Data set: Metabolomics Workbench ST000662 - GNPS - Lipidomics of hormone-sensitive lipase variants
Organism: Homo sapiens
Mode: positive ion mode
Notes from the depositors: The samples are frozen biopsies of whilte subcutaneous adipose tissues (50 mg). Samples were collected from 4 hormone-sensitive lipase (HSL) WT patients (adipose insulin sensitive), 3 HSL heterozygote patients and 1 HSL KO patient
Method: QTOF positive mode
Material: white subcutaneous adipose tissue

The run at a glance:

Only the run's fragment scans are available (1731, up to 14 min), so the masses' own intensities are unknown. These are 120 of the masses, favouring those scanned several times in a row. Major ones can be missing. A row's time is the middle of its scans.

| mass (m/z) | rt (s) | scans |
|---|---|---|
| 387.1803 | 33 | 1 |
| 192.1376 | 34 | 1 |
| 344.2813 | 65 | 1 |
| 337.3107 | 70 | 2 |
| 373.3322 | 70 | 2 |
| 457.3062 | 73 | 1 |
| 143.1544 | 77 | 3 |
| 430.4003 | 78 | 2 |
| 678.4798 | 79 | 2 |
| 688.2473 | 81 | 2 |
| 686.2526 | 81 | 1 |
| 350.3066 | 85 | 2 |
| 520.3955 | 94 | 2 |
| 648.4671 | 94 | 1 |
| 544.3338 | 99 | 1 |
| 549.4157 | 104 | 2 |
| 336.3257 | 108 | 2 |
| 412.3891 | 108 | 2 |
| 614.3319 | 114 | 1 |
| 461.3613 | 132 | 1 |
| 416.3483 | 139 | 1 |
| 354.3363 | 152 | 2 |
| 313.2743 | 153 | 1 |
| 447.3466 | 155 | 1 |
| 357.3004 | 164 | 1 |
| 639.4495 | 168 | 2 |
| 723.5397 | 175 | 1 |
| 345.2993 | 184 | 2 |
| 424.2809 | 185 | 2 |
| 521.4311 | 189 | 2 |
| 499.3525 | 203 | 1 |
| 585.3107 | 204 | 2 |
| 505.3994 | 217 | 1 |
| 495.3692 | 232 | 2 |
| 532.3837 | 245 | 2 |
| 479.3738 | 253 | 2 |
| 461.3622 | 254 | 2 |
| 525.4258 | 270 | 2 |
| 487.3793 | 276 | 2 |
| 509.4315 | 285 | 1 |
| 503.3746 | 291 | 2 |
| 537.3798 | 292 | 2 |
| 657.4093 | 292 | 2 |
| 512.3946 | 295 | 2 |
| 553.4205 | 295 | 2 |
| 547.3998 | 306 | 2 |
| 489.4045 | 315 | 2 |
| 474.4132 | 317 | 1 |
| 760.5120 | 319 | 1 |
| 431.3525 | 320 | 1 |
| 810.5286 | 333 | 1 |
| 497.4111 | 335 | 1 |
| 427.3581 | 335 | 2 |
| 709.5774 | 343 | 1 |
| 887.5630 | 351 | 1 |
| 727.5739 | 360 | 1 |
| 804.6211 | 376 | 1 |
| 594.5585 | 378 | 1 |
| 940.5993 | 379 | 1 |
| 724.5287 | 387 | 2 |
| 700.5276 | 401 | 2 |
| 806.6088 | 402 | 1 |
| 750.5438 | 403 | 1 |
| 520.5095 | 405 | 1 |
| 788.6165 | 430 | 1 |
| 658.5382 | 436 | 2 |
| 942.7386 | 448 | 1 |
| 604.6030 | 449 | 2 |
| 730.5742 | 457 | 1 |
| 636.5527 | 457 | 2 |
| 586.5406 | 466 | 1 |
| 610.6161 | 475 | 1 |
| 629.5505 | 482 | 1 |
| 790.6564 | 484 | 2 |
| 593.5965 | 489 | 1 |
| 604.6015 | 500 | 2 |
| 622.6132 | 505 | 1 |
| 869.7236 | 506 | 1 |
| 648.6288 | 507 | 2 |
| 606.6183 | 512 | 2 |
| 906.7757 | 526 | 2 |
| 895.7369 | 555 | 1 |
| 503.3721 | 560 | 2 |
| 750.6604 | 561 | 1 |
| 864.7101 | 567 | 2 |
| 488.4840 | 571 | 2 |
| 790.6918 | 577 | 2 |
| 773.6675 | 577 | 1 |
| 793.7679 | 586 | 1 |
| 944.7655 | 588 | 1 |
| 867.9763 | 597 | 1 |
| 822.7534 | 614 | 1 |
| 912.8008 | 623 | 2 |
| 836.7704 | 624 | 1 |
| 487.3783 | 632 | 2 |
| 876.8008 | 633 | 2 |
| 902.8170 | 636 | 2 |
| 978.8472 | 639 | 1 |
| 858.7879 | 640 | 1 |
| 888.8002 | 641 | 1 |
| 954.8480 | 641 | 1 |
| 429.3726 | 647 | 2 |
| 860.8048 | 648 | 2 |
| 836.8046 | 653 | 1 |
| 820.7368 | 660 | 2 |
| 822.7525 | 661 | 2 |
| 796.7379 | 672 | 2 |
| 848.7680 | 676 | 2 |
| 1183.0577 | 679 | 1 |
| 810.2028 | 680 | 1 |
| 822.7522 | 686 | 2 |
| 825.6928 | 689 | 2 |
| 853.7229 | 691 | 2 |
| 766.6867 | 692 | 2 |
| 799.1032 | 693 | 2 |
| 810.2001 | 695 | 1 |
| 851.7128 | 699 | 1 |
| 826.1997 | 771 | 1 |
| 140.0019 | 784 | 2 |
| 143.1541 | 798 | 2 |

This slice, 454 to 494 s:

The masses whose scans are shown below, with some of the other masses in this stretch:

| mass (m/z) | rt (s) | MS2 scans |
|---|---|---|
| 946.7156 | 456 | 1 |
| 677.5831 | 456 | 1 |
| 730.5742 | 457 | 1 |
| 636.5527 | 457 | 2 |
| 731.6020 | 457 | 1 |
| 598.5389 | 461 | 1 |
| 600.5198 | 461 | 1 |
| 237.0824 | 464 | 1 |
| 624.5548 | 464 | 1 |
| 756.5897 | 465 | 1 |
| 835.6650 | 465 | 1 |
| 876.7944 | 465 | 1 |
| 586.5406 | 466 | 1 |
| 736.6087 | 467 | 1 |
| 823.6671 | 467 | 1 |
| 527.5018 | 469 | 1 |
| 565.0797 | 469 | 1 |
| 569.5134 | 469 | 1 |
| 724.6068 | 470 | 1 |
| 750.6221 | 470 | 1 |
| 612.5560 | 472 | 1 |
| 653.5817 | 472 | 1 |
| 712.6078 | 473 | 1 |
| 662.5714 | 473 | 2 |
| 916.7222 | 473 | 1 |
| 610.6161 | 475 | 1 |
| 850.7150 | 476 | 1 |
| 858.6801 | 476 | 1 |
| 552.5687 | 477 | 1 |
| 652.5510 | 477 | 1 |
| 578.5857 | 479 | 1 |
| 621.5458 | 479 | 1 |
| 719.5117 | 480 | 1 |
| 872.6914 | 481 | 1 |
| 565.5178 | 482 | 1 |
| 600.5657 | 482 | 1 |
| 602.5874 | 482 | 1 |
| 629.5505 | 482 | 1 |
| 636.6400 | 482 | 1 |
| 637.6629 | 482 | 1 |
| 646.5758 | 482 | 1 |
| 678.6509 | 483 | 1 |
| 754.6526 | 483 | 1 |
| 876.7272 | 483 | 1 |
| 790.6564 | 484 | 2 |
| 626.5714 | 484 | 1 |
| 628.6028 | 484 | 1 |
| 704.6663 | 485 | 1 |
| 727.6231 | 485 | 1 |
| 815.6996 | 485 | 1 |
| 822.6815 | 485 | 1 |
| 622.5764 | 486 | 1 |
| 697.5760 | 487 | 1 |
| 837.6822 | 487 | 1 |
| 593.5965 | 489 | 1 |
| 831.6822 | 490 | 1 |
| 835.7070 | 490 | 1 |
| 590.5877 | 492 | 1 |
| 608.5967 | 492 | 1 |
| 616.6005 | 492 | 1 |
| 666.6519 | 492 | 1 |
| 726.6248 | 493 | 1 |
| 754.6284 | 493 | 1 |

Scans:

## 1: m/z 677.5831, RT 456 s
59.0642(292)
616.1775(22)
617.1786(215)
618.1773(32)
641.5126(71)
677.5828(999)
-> Best ion formula, uncertain: C41H77N2O5+. Another ion of the same compound would help confirm this.

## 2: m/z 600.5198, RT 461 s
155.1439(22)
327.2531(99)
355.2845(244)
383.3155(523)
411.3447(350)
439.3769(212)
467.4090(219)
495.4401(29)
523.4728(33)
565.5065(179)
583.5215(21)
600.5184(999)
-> Ion formula C35H70NO6+; adduct and structure open. Likely class: Glycerolipids.
Assigned peaks:
  600.5184 = C35H70NO6+ precursor
  523.4728 = C33H63O4+ loss of C2H7NO2
  495.4401 = C31H59O4+
  467.4090 = C29H55O4+
  439.3769 = C27H51O4+
  383.3155 = C23H43O4+
  355.2845 = C21H39O4+
  327.2531 = C19H35O4+
  155.1439 = C10H19O+

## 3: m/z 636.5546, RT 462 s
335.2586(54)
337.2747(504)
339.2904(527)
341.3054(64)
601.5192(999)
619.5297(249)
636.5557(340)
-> Level 3: DG 18:1_18:2 | C39H70O5 | [M+NH4]+.
Assigned peaks:
  636.5557 = C39H74NO5+ precursor
  619.5297 = C39H71O5+ loss of NH3
  601.5192 = C39H69O4+ loss of H2O + NH3
  341.3054 = C21H41O3+
  339.2904 = C21H39O3+
  337.2747 = C21H37O3+
  335.2586 = C21H35O3+

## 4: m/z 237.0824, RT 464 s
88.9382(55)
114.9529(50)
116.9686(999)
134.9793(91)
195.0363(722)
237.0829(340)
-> Likely inorganic or metal-containing ion.

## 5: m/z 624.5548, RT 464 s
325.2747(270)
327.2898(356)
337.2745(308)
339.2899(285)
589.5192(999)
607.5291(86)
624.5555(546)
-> [M+NH4]+ of DG 35:2, C38H70O5 (rule-based lipid annotation).
Assigned peaks:
  624.5555 = C38H74NO5+ precursor
  607.5291 = C38H71O5+ loss of NH3
  589.5192 = C38H69O4+ loss of H2O + NH3
  339.2899 = C21H39O3+
  337.2745 = C21H37O3+
  327.2898 = C20H39O3+
  325.2747 = C20H37O3+

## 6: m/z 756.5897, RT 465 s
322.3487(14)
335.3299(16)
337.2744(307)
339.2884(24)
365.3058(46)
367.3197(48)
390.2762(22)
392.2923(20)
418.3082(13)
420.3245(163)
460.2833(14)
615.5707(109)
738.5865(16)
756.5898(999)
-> Likely formula C43H82NO7P ([M+H]+, ion C43H83NO7P+). Likely class: Glycerophospholipids.
Assigned peaks:
  756.5898 = C43H83NO7P+ precursor
  615.5707 = C41H75O3+
  460.2833 = C23H43NO6P+
  420.3245 = C22H47NO4P+
  418.3082 = C22H45NO4P+
  392.2923 = C20H43NO4P+
  390.2762 = C20H41NO4P+
  367.3197 = C23H43O3+
  365.3058 = C23H41O3+
  339.2884 = C21H39O3+
  337.2744 = C21H37O3+
  335.3299 = C23H43O+
  322.3487 = C22H44N+

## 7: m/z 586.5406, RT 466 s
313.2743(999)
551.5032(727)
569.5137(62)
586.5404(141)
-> DG 16:0_16:0, C35H68O5, [M+NH4]+; diacylglycerol by its class-specific fragments.
Assigned peaks:
  586.5404 = C35H72NO5+ precursor
  569.5137 = C35H69O5+ loss of NH3
  551.5032 = C35H67O4+ loss of H2O + NH3
  313.2743 = C19H37O3+

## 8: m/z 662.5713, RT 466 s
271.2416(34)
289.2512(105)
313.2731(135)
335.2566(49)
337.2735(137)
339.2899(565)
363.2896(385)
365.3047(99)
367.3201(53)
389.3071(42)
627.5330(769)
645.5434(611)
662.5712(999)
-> The fragments point to diacylglycerol: DG 18:1_20:3, C41H72O5, [M+NH4]+.
Assigned peaks:
  662.5712 = C41H76NO5+ precursor
  645.5434 = C41H73O5+ loss of NH3
  627.5330 = C41H71O4+ loss of H2O + NH3
  389.3071 = C25H41O3+
  367.3201 = C23H43O3+
  365.3047 = C23H41O3+
  363.2896 = C23H39O3+
  339.2899 = C21H39O3+
  337.2735 = C21H37O3+
  335.2566 = C21H35O3+
  313.2731 = C19H37O3+
  289.2512 = C20H33O+
  271.2416 = C20H31+

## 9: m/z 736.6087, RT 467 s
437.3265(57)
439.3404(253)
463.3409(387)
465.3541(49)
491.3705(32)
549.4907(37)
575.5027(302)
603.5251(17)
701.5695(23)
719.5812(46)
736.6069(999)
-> Best ion formula, uncertain: C44H82NO7+.
Assigned peaks:
  736.6069 = C44H82NO7+ precursor
  719.5812 = C44H79O7+ loss of NH3
  701.5695 = C44H77O6+ loss of H2O + NH3
  575.5027 = C37H67O4+
  549.4907 = C35H65O4+
  463.3409 = C28H47O5+
  439.3404 = C26H47O5+
  437.3265 = C26H45O5+
Structure candidates for C44H78O7 [M+NH4]+, most likely first:
  CCC=CCCCCOC(CCCCC(=O)OCC(CO)COC(=O)CCCCCCCC=CCC=CCCCCC)OCCCCC=CCC 0.15
  CCCCCC=CCC=CCCCCCCCC(=O)OCC(CO)COC(=O)CCC(OCCC=CCCCCC)OCCC=CCCCCC 0.13
  other 0.72

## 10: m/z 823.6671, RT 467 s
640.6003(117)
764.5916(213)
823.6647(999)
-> Ion formula C46H93N2NaO6P+; adduct and structure open. Likely class: Sphingolipids.
Assigned peaks:
  823.6647 = C46H93N2NaO6P+ precursor
  764.5916 = C43H84NNaO6P+ loss of C3H9N

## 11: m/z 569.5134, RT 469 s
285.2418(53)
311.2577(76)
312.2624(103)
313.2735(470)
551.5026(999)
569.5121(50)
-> Elutes with scan 7, and together they fit one molecule, C35H68O5, as [M+NH4]+ there and [M+H]+ here. That would make the ion C35H69O5+.
Assigned peaks:
  569.5121 = C35H69O5+ precursor
  551.5026 = C35H67O4+ loss of H2O
  313.2735 = C19H37O3+
  311.2577 = C19H35O3+
  285.2418 = C17H33O3+

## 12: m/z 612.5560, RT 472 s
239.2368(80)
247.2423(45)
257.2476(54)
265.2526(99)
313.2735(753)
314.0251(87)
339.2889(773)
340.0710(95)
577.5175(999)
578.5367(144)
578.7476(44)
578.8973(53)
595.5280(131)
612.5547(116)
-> diacylglycerol; DG 16:0_18:1; C37H70O5; [M+NH4]+.
Assigned peaks:
  612.5547 = C37H74NO5+ precursor
  595.5280 = C37H71O5+ loss of NH3
  577.5175 = C37H69O4+ loss of H2O + NH3
  339.2889 = C21H39O3+
  313.2735 = C19H37O3+
  265.2526 = C18H33O+
  257.2476 = C16H33O2+
  247.2423 = C18H31+
  239.2368 = C16H31O+

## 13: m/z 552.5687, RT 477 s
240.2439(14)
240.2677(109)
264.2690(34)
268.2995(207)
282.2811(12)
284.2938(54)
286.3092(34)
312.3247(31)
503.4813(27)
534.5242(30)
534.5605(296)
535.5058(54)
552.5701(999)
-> Likely formula C36H73NO2 ([M+H]+, ion C36H74NO2+).
Assigned peaks:
  552.5701 = C36H74NO2+ precursor
  534.5605 = C36H72NO+ loss of H2O
  312.3247 = C20H42NO+
  286.3092 = C18H40NO+
  284.2938 = C18H38NO+
  282.2811 = C18H36NO+
  268.2995 = C18H38N+
  264.2690 = C18H34N+
  240.2677 = C16H34N+

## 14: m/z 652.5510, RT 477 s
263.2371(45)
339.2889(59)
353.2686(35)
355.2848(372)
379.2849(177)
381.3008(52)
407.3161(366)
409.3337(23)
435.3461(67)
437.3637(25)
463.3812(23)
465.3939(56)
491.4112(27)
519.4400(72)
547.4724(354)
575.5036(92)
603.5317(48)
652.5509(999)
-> Lipid: TG 36:2 (C39H70O6, [M+NH4]+).
Assigned peaks:
  652.5509 = C39H74NO6+ precursor
  575.5036 = C37H67O4+ loss of C2H7NO2
  547.4724 = C35H63O4+
  519.4400 = C33H59O4+
  491.4112 = C31H55O4+
  465.3939 = C29H53O4+
  463.3812 = C29H51O4+
  437.3637 = C27H49O4+
  435.3461 = C27H47O4+
  409.3337 = C25H45O4+
  407.3161 = C25H43O4+
  381.3008 = C23H41O4+
  379.2849 = C23H39O4+
  355.2848 = C21H39O4+
  353.2686 = C21H37O4+
  339.2889 = C21H39O3+
  263.2371 = C18H31O+

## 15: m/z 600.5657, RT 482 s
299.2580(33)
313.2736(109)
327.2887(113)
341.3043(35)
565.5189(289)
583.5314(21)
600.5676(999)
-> Best ion formula, uncertain: C38H75NNaO2+. Another ion of the same compound would help confirm this.

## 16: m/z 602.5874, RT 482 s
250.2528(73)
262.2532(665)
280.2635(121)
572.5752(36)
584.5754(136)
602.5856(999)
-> Ion formula C40H76NO2+; adduct and structure open. Likely class: Fatty Acyls.
Assigned peaks:
  602.5856 = C40H76NO2+ precursor
  584.5754 = C40H74NO+ loss of H2O
  572.5752 = C39H74NO+ loss of CH2O
  280.2635 = C18H34NO+
  262.2532 = C18H32N+
  250.2528 = C17H32N+

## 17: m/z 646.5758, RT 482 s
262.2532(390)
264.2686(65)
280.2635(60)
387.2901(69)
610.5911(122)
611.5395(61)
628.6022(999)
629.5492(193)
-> Ion formula C41H76NO4+; adduct and structure open.

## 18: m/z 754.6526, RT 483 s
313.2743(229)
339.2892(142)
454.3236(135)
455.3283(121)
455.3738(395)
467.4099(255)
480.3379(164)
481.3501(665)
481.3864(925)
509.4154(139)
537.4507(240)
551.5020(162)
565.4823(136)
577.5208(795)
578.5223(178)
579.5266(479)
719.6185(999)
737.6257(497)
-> Best ion formula, uncertain: C45H88NO7+.
Assigned peaks:
  737.6257 = C45H85O7+ loss of NH3
  719.6185 = C45H83O6+ loss of H2O + NH3
  577.5208 = C37H69O4+
  565.4823 = C35H65O5+
  551.5020 = C35H67O4+
  537.4507 = C33H61O5+
  481.3864 = C29H53O5+
  467.4099 = C29H55O4+
  455.3738 = C27H51O5+
  339.2892 = C21H39O3+
  313.2743 = C19H37O3+

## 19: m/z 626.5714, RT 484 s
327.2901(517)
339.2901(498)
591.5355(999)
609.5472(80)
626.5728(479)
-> Lipid: DG 17:0_18:1 (C38H72O5, [M+NH4]+).
Assigned peaks:
  626.5728 = C38H76NO5+ precursor
  609.5472 = C38H73O5+ loss of NH3
  591.5355 = C38H71O4+ loss of H2O + NH3
  339.2901 = C21H39O3+
  327.2901 = C20H39O3+

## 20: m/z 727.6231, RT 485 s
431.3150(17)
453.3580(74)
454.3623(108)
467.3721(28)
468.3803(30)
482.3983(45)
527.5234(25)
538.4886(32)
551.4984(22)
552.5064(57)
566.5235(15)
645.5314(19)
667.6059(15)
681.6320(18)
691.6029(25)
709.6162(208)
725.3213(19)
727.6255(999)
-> Likely formula C47H82O5 ([M+H]+, ion C47H83O5+).
Assigned peaks:
  727.6255 = C47H83O5+ precursor
  709.6162 = C47H81O4+ loss of H2O
  691.6029 = C47H79O3+ loss of 2 H2O
  667.6059 = C45H79O3+ loss of C2H4O2
  467.3721 = C28H51O5+
  453.3580 = C27H49O5+
  431.3150 = C27H43O4+

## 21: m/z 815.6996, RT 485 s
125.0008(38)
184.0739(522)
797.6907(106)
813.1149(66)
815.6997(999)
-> SM 42:1;O2, C47H95N2O6P, [M+H]+; sphingomyelin by its class-specific fragments.
Assigned peaks:
  815.6997 = C47H96N2O6P+ precursor
  797.6907 = C47H94N2O5P+ loss of H2O
  184.0739 = C5H15NO4P+
  125.0008 = C2H6O4P+

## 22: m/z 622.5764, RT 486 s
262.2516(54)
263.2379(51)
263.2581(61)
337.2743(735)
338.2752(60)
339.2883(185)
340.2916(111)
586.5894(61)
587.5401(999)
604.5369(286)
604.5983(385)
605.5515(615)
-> Likely formula C39H72O4 ([M+NH4]+, ion C39H76NO4+). Likely class: Glycerolipids.
Assigned peaks:
  605.5515 = C39H73O4+ loss of NH3
  587.5401 = C39H71O3+ loss of H2O + NH3
  339.2883 = C21H39O3+
  337.2743 = C21H37O3+
  263.2379 = C18H31O+
  262.2516 = C18H32N+

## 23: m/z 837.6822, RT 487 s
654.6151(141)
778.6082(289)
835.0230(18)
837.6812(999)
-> Comes out with scan 21, and together they fit one molecule, C47H95N2O6P, as [M+H]+ there and [M+Na]+ here. [M+Na]+ of SM 42:1;O2, C47H95N2O6P.
Assigned peaks:
  837.6812 = C47H95N2NaO6P+ precursor
  778.6082 = C44H86NNaO6P+ loss of C3H9N
  654.6151 = C42H81NNaO2+

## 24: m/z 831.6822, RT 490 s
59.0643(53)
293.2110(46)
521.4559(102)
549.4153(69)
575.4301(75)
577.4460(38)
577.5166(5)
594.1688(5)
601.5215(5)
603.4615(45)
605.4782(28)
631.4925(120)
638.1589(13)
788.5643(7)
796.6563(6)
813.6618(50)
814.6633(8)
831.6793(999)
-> Best ion formula, uncertain: C50H91N2O7+. Another ion of the same compound would help confirm this.
Assigned peaks:
  831.6793 = C50H91N2O7+ precursor
  631.4925 = C39H67O6+
  605.4782 = C37H65O6+
  603.4615 = C37H63O6+
  601.5215 = C39H69O4+
  577.4460 = C35H61O6+
  575.4301 = C35H59O6+
  549.4153 = C33H57O6+
  293.2110 = C18H29O3+

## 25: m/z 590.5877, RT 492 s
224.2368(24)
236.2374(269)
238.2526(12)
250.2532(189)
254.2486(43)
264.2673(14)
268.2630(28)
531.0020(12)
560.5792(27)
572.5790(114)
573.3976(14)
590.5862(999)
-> Ion formula C39H76NO2+; adduct and structure open. Likely class: Sphingolipids.
Assigned peaks:
  590.5862 = C39H76NO2+ precursor
  572.5790 = C39H74NO+ loss of H2O
  560.5792 = C38H74NO+ loss of CH2O
  268.2630 = C17H34NO+
  264.2673 = C18H34N+
  254.2486 = C16H32NO+
  250.2532 = C17H32N+
  238.2526 = C16H32N+
  236.2374 = C16H30N+
  224.2368 = C15H30N+

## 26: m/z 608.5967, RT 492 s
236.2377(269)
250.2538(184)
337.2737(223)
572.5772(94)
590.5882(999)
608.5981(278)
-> A weak lead: Cer 39:1;O2, C39H77NO3, [M+H]+.
Assigned peaks:
  608.5981 = C39H78NO3+ precursor
  590.5882 = C39H76NO2+ loss of H2O
  572.5772 = C39H74NO+ loss of 2 H2O
  250.2538 = C17H32N+
  236.2377 = C16H30N+

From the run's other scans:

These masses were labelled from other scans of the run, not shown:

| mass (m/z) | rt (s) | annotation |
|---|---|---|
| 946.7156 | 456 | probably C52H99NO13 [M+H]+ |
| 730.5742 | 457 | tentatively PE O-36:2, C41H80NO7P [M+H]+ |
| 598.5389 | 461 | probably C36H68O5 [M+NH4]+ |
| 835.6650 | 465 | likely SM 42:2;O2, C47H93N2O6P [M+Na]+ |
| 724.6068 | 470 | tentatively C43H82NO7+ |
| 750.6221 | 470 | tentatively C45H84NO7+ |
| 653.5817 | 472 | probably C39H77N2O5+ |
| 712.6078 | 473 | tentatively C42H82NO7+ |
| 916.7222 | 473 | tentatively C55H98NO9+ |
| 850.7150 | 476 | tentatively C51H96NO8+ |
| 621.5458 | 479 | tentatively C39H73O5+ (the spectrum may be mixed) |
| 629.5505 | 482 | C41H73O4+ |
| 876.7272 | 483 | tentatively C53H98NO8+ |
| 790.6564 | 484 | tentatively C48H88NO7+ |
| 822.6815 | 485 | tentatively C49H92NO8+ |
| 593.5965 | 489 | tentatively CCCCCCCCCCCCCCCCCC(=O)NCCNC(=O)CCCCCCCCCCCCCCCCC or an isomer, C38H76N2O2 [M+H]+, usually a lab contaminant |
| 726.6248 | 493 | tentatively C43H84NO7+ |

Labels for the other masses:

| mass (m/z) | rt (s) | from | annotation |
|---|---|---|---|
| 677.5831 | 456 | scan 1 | tentatively C41H77N2O5+ |
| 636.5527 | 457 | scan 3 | DG 18:1_18:2, C39H70O5 [M+NH4]+ |
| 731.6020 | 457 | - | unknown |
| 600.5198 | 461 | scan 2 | C35H70NO6+ |
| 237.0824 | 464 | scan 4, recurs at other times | probably an inorganic or metal-containing ion (perhaps background, or a peak's tail) |
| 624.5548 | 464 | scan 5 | DG 35:2, C38H70O5 [M+NH4]+ |
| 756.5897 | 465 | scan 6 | probably C43H82NO7P [M+H]+ |
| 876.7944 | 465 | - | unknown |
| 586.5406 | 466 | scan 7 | DG 16:0_16:0, C35H68O5 [M+NH4]+ |
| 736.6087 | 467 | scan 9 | tentatively C44H82NO7+ |
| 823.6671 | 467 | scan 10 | C46H93N2NaO6P+ |
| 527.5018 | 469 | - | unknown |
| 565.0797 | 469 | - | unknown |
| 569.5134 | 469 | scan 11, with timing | probably [M+H]+ of the molecule that gives 586.5406 (DG 16:0_16:0) |
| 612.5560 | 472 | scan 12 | DG 16:0_18:1, C37H70O5 [M+NH4]+ |
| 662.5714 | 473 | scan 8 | DG 18:1_20:3, C41H72O5 [M+NH4]+ |
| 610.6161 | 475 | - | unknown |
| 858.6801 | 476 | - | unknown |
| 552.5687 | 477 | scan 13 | probably C36H73NO2 [M+H]+ |
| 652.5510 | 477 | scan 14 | TG 36:2, C39H70O6 [M+NH4]+ |
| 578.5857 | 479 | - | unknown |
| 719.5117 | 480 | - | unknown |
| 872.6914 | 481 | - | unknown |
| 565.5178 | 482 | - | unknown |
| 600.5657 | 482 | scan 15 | tentatively C38H75NNaO2+ |
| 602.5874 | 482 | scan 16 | C40H76NO2+ |
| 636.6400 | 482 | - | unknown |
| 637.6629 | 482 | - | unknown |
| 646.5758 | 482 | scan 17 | probably C41H76NO4+ |
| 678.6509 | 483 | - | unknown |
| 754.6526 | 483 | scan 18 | tentatively C45H88NO7+ |
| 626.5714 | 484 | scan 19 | DG 17:0_18:1, C38H72O5 [M+NH4]+ |
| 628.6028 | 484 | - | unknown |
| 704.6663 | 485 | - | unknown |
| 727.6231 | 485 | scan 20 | probably C47H82O5 [M+H]+ |
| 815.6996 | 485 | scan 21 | SM 42:1;O2, C47H95N2O6P [M+H]+ |
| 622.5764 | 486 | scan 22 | probably C39H72O4 [M+NH4]+ |
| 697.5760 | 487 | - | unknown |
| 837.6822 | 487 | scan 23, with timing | probably [M+Na]+ of the molecule that gives 815.6996 (SM 42:1;O2) |
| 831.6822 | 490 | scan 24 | tentatively C50H91N2O7+ |
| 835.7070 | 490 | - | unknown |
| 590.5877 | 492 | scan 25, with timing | probably [M+H-H2O]+ of the molecule that gives 608.5967 (tentatively Cer 39:1;O2) |
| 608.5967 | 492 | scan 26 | tentatively Cer 39:1;O2, C39H77NO3 [M+H]+ |
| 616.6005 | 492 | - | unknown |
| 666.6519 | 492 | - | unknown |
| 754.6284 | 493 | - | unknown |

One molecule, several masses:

- At 466 s, 2 masses probably come from one molecule, DG 16:0_16:0 (C35H68O5): 586.5406 [M+NH4]+ and 569.5134 [M+H]+.
- At 485 s, 2 masses probably come from one molecule, SM 42:1;O2 (C47H95N2O6P): 815.6996 [M+H]+ and 837.6822 [M+Na]+.
- At 492 s, 2 masses probably come from one molecule, tentatively Cer 39:1;O2 (C39H77NO3): 608.5967 [M+H]+ and 590.5877 [M+H-H2O]+.